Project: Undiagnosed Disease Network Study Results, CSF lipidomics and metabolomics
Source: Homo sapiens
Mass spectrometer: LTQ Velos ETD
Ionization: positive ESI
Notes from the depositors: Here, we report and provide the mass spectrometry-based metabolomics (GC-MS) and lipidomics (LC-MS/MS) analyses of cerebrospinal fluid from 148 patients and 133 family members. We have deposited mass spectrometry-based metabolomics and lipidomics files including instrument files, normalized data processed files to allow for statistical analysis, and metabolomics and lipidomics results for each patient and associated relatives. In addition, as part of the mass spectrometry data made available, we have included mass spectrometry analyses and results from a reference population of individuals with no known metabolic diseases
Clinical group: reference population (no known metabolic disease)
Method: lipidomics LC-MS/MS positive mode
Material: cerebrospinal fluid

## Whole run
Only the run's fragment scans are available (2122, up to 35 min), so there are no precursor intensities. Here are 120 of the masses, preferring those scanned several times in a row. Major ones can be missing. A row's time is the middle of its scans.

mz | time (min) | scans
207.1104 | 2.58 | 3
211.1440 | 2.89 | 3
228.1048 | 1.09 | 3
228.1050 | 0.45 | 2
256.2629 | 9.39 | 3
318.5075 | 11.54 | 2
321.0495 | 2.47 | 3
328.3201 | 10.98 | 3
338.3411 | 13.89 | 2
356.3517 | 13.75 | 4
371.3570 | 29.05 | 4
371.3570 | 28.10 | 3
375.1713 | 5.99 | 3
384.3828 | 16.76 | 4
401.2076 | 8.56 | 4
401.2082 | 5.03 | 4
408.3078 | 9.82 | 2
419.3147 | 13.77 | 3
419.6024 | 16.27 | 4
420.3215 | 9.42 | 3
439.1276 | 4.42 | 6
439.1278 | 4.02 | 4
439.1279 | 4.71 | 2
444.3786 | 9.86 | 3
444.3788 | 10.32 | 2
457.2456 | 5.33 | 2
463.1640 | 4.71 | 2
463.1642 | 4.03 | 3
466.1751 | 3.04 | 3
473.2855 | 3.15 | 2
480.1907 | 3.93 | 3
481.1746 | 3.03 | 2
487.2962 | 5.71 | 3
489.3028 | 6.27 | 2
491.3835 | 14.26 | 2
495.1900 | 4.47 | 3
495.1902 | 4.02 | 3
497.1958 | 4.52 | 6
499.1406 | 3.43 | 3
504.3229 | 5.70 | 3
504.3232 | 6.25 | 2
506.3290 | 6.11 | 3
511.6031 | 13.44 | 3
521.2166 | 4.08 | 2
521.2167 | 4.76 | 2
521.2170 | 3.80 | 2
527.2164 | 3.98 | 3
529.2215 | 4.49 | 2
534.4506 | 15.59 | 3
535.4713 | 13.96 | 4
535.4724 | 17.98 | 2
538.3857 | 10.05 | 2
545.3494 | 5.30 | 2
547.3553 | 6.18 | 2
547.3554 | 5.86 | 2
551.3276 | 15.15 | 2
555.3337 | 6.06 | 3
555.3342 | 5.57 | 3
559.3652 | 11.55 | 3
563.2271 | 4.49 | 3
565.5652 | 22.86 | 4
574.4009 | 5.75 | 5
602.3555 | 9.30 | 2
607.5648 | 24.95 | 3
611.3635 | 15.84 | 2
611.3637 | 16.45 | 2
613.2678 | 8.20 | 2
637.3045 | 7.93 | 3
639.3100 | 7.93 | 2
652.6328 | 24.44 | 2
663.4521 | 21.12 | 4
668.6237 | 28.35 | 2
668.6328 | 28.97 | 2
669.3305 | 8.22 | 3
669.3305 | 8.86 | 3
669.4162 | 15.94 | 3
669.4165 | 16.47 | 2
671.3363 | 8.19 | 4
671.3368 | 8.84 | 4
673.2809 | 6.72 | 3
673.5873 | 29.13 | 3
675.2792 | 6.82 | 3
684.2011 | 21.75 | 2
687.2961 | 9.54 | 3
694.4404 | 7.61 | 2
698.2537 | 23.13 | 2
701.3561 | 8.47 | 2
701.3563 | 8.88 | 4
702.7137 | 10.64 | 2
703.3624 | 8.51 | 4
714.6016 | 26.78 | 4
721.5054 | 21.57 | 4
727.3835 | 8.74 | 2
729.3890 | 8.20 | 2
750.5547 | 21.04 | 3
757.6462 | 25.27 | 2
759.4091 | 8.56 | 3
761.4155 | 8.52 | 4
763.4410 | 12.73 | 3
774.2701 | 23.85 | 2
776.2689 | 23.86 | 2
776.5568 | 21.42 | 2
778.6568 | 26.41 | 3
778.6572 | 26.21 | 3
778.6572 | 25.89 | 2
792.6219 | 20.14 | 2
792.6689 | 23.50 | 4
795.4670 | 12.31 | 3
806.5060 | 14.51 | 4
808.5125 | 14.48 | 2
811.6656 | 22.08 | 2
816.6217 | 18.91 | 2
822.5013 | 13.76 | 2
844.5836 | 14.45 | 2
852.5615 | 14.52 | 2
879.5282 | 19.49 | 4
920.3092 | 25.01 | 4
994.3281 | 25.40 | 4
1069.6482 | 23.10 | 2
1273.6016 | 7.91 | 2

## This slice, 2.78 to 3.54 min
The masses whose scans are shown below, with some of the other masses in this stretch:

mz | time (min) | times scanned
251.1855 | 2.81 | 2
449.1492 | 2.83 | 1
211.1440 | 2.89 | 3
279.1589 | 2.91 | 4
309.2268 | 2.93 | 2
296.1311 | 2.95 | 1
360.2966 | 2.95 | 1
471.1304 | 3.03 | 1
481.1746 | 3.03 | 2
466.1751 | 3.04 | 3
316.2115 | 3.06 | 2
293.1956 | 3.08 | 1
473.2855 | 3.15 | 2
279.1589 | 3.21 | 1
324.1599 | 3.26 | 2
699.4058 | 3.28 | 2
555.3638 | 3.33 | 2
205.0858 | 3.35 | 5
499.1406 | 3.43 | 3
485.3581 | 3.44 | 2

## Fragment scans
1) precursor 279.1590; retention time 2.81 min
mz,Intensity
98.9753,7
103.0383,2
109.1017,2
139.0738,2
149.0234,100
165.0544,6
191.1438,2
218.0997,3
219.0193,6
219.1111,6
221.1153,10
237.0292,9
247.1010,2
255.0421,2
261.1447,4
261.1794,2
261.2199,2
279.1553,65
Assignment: Likely formula C16H22O4 ([M+H]+, ion C16H23O4+). Likely class: Benzene and substituted derivatives.
Fragment ions: 221.1153 C13H17O3+ | 165.0544 C9H9O3+ | 149.0234 C8H5O3+
Structure candidates for C16H22O4 [M+H]+, most likely first: Dibutyl phthalate, CCCCOC(=O)c1ccccc1C(=O)OCCCC (0.18) | Diisobutyl phthalate, CC(C)COC(=O)c1ccccc1C(=O)OCC(C)C (0.05) | Octyl hydrogen phthalate, CCCCCCCCOC(=O)c1ccccc1C(=O)O (0.04) | none of these (0.73)

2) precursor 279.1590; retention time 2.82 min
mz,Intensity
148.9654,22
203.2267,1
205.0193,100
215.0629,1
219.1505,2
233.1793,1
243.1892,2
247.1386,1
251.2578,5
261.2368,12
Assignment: The ion is C16H23O4+. This scan alone may not settle the call. Some main peaks are unassigned, so the spectrum may be mixed.

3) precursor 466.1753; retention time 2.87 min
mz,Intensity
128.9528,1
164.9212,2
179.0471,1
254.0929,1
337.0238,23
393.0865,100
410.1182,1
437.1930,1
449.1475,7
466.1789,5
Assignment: Ranked ion formulas (unconfirmed): C28H24N3O4+, score 0.47. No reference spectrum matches.

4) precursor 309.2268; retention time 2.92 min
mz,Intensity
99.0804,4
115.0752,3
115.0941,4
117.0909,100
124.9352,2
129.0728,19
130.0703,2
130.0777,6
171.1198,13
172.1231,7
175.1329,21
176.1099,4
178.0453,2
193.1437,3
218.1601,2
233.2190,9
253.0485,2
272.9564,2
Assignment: Likely formula C15H32O6 ([M+H]+, ion C15H33O6+). Likely class: Organooxygen compounds.
Fragment ions: 175.1329 C9H19O3+ | 117.0909 C6H13O2+ | 99.0804 C6H11O+
Structure candidates for C15H32O6 [M+H]+, most likely first: PPG (5), CC(O)COC(C)COC(C)COC(C)COC(C)CO (0.08) | OCCCOCCCOCCCOCCCOCCCO (0.07) | none of these (0.85)

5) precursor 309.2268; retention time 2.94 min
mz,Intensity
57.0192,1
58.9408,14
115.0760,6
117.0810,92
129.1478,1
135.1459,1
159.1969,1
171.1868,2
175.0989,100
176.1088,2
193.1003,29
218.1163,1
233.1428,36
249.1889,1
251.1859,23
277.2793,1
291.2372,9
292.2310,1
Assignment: The ion is C15H33O6+. This scan alone may not settle the call. Some main peaks are unassigned, so the spectrum may be mixed.

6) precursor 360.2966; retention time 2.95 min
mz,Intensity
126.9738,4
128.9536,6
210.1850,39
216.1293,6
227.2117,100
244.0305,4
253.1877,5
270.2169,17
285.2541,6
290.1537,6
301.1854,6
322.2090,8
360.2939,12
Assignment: No confident formula. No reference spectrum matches.

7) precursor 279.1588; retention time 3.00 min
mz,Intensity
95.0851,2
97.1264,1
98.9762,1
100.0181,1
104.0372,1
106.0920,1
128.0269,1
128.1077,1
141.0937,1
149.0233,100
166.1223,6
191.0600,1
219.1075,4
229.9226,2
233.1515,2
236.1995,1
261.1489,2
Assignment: Likely formula C16H22O4 ([M+H]+, ion C16H23O4+). Likely class: Benzene and substituted derivatives.
Fragment ions: 149.0233 C8H5O3+

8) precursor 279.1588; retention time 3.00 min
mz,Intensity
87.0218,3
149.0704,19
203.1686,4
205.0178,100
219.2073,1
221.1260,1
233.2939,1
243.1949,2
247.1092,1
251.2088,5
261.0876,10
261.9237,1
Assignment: The ion is C16H23O4+. This scan alone may not settle the call. Some main peaks are unassigned, so the spectrum may be mixed.

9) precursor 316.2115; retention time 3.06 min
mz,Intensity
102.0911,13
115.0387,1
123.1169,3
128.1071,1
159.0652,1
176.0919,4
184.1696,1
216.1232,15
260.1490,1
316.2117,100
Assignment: Tentatively COC(=O)CCC(=O)OCCN1C(C)(C)CC(O)CC1(C)C (C16H29NO5, [M+H]+). Likely class: Fatty Acyls.
Fragment ions: 316.2117 precursor | 260.1490 C12H22NO5+ | 216.1232 C10H18NO4+ | 184.1696 C11H22NO+ | 176.0919 C7H14NO4+ | 159.0652 C7H11O4+ | 123.1169 C9H15+ | 102.0911 C5H12NO+
Structure candidates for C16H29NO5 [M+H]+, most likely first: COC(=O)CCC(=O)OCCN1C(C)(C)CC(O)CC1(C)C (0.62) | C=C(CC(=O)OC)OOCCN1C(C)(C)CC(O)CC1(C)C (0.07) | COC(=O)CCC(=O)OCCN1C(C)(C)CCC(O)C1(C)C (0.05) | none of these (0.26)

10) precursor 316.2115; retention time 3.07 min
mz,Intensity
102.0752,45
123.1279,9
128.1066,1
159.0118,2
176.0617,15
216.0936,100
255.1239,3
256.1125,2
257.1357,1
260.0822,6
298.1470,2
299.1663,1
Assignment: The ion is C16H30NO5+. This scan alone may not settle the call. Some main peaks are unassigned, so the spectrum may be mixed.

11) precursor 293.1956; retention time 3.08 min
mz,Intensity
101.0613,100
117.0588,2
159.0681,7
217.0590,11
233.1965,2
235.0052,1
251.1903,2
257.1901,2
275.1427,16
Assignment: The ion is C14H29O6+. This scan alone may not settle the call.
Fragment ions: 101.0613 C5H9O2+

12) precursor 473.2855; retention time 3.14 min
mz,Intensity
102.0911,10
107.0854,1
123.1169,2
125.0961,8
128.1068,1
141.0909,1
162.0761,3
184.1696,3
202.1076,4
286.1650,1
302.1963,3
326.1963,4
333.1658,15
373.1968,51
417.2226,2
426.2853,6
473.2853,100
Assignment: Ranked ion formulas (unconfirmed): C23H41N2O8+, score 0.17. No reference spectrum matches.

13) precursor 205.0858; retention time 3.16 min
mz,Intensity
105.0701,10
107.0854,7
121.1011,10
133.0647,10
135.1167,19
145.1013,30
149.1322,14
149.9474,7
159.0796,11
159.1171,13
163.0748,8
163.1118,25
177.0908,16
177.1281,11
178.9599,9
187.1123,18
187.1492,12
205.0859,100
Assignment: The ion is C12H13O3+. This scan alone may not settle the call.

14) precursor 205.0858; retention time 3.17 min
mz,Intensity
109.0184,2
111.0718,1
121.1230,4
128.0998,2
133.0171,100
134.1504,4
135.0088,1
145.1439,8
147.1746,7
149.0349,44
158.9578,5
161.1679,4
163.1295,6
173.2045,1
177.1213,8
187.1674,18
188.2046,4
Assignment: Tentative composition C12H13O3+. This scan alone may not settle the call. Some main peaks are unassigned, so the spectrum may be mixed.

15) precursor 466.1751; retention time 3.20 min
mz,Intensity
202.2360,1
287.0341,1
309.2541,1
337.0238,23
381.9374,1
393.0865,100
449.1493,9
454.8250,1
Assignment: Ranked ion formulas (unconfirmed): C28H24N3O4+, score 0.38; C26H25N3NaO4+, score 0.10. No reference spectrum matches.

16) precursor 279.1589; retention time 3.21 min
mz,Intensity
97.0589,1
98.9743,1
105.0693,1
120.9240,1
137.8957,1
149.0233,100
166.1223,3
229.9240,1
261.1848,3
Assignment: Likely formula C16H22O4 ([M+H]+, ion C16H23O4+). Likely class: Benzene and substituted derivatives.
Fragment ions: 149.0233 C8H5O3+

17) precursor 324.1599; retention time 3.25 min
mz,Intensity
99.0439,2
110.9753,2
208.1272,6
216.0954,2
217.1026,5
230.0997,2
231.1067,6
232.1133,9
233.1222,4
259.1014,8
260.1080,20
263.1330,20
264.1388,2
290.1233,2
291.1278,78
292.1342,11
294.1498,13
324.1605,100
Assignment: Mass differences fit CH2O to 294.1498, CH4O to 292.1342. Ranked ion formulas (unconfirmed): C17H23FNO4+, score 0.72. If C17H23FNO4+: peaks explained: 294.1498 C16H21FNO3+, 292.1342 C16H19FNO3+, 260.1080 C15H15FNO2+, 217.1026 C14H14FO+. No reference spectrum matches.

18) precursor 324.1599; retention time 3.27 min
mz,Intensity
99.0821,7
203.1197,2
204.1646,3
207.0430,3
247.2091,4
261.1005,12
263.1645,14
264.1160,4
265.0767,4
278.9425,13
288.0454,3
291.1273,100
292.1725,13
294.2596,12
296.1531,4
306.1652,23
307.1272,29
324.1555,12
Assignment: Low-mass fragments fit 99.0821 C6H11O+. Ranked ion formulas (unconfirmed): C20H22NO3+, score 0.70. Top candidate: [M+H]+ of C20H21NO3. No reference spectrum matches.

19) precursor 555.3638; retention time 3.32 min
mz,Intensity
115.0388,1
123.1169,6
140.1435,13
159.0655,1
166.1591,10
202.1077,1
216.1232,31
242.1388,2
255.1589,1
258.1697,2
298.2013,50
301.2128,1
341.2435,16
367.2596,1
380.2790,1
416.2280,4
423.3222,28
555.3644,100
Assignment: Likely formula C29H50N2O8 ([M+H]+, ion C29H51N2O8+). This scan alone may not settle the call.
Fragment ions: 555.3644 precursor | 423.3222 C24H43N2O4+ | 416.2280 C20H34NO8+ | 341.2435 C18H33N2O4+ | 298.2013 C16H28NO4+ | 242.1388 C12H20NO4+ | 216.1232 C10H18NO4+ | 166.1591 C11H20N+ | 140.1435 C9H18N+ | 123.1169 C9H15+

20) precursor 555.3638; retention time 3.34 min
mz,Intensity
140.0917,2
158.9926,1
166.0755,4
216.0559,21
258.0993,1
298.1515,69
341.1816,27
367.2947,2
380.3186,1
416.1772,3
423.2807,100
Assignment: Likely formula C29H50N2O8 ([M+H]+, ion C29H51N2O8+). This scan alone may not settle the call.
Fragment ions: 298.1515 C11H24NO8+

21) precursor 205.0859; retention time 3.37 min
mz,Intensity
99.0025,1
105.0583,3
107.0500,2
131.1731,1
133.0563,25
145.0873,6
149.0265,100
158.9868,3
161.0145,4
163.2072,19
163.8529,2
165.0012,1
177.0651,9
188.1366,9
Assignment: Tentative composition C12H13O3+. This scan alone may not settle the call. Some main peaks are unassigned, so the spectrum may be mixed.

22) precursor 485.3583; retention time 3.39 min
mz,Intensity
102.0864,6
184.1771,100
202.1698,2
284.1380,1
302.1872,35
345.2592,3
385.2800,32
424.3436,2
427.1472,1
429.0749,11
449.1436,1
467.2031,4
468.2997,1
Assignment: Tentative composition C26H49N2O6+. This scan alone may not settle the call. Some main peaks are unassigned, so the spectrum may be mixed.

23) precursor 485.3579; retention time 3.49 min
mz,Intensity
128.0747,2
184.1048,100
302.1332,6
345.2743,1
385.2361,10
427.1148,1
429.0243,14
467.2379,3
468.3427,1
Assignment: Tentative composition C26H49N2O6+. This scan alone may not settle the call. Some main peaks are unassigned, so the spectrum may be mixed.

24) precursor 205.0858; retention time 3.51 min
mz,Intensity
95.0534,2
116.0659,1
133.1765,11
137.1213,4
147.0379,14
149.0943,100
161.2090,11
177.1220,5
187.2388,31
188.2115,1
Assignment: Tentative composition C12H13O3+. This scan alone may not settle the call. Some main peaks are unassigned, so the spectrum may be mixed.

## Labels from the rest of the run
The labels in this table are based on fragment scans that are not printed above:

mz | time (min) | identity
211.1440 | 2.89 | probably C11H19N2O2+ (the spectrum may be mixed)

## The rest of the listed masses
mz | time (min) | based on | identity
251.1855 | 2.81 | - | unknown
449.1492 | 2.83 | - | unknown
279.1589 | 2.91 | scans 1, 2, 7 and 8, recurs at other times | probably C16H22O4 [M+H]+ (perhaps background, or a peak's tail)
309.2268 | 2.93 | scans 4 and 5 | probably C15H32O6 [M+H]+
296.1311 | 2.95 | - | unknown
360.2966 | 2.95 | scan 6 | unknown
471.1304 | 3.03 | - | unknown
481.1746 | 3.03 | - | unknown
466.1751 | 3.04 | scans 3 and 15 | unknown
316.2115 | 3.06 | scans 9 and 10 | tentatively COC(=O)CCC(=O)OCCN1C(C)(C)CC(O)CC1(C)C, C16H29NO5 [M+H]+, usually a lab contaminant
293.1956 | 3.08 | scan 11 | probably C14H29O6+
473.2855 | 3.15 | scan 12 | unknown
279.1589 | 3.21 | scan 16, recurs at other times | probably C16H22O4 [M+H]+ (perhaps background, or a peak's tail)
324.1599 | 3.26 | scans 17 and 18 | unknown
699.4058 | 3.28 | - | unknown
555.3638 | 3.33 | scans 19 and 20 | probably C29H50N2O8 [M+H]+
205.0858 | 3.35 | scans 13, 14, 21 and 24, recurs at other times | probably C12H13O3+ (perhaps background, or a peak's tail)
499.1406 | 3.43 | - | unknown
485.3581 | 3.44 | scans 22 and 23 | tentatively C26H49N2O6+ (the spectrum may be mixed)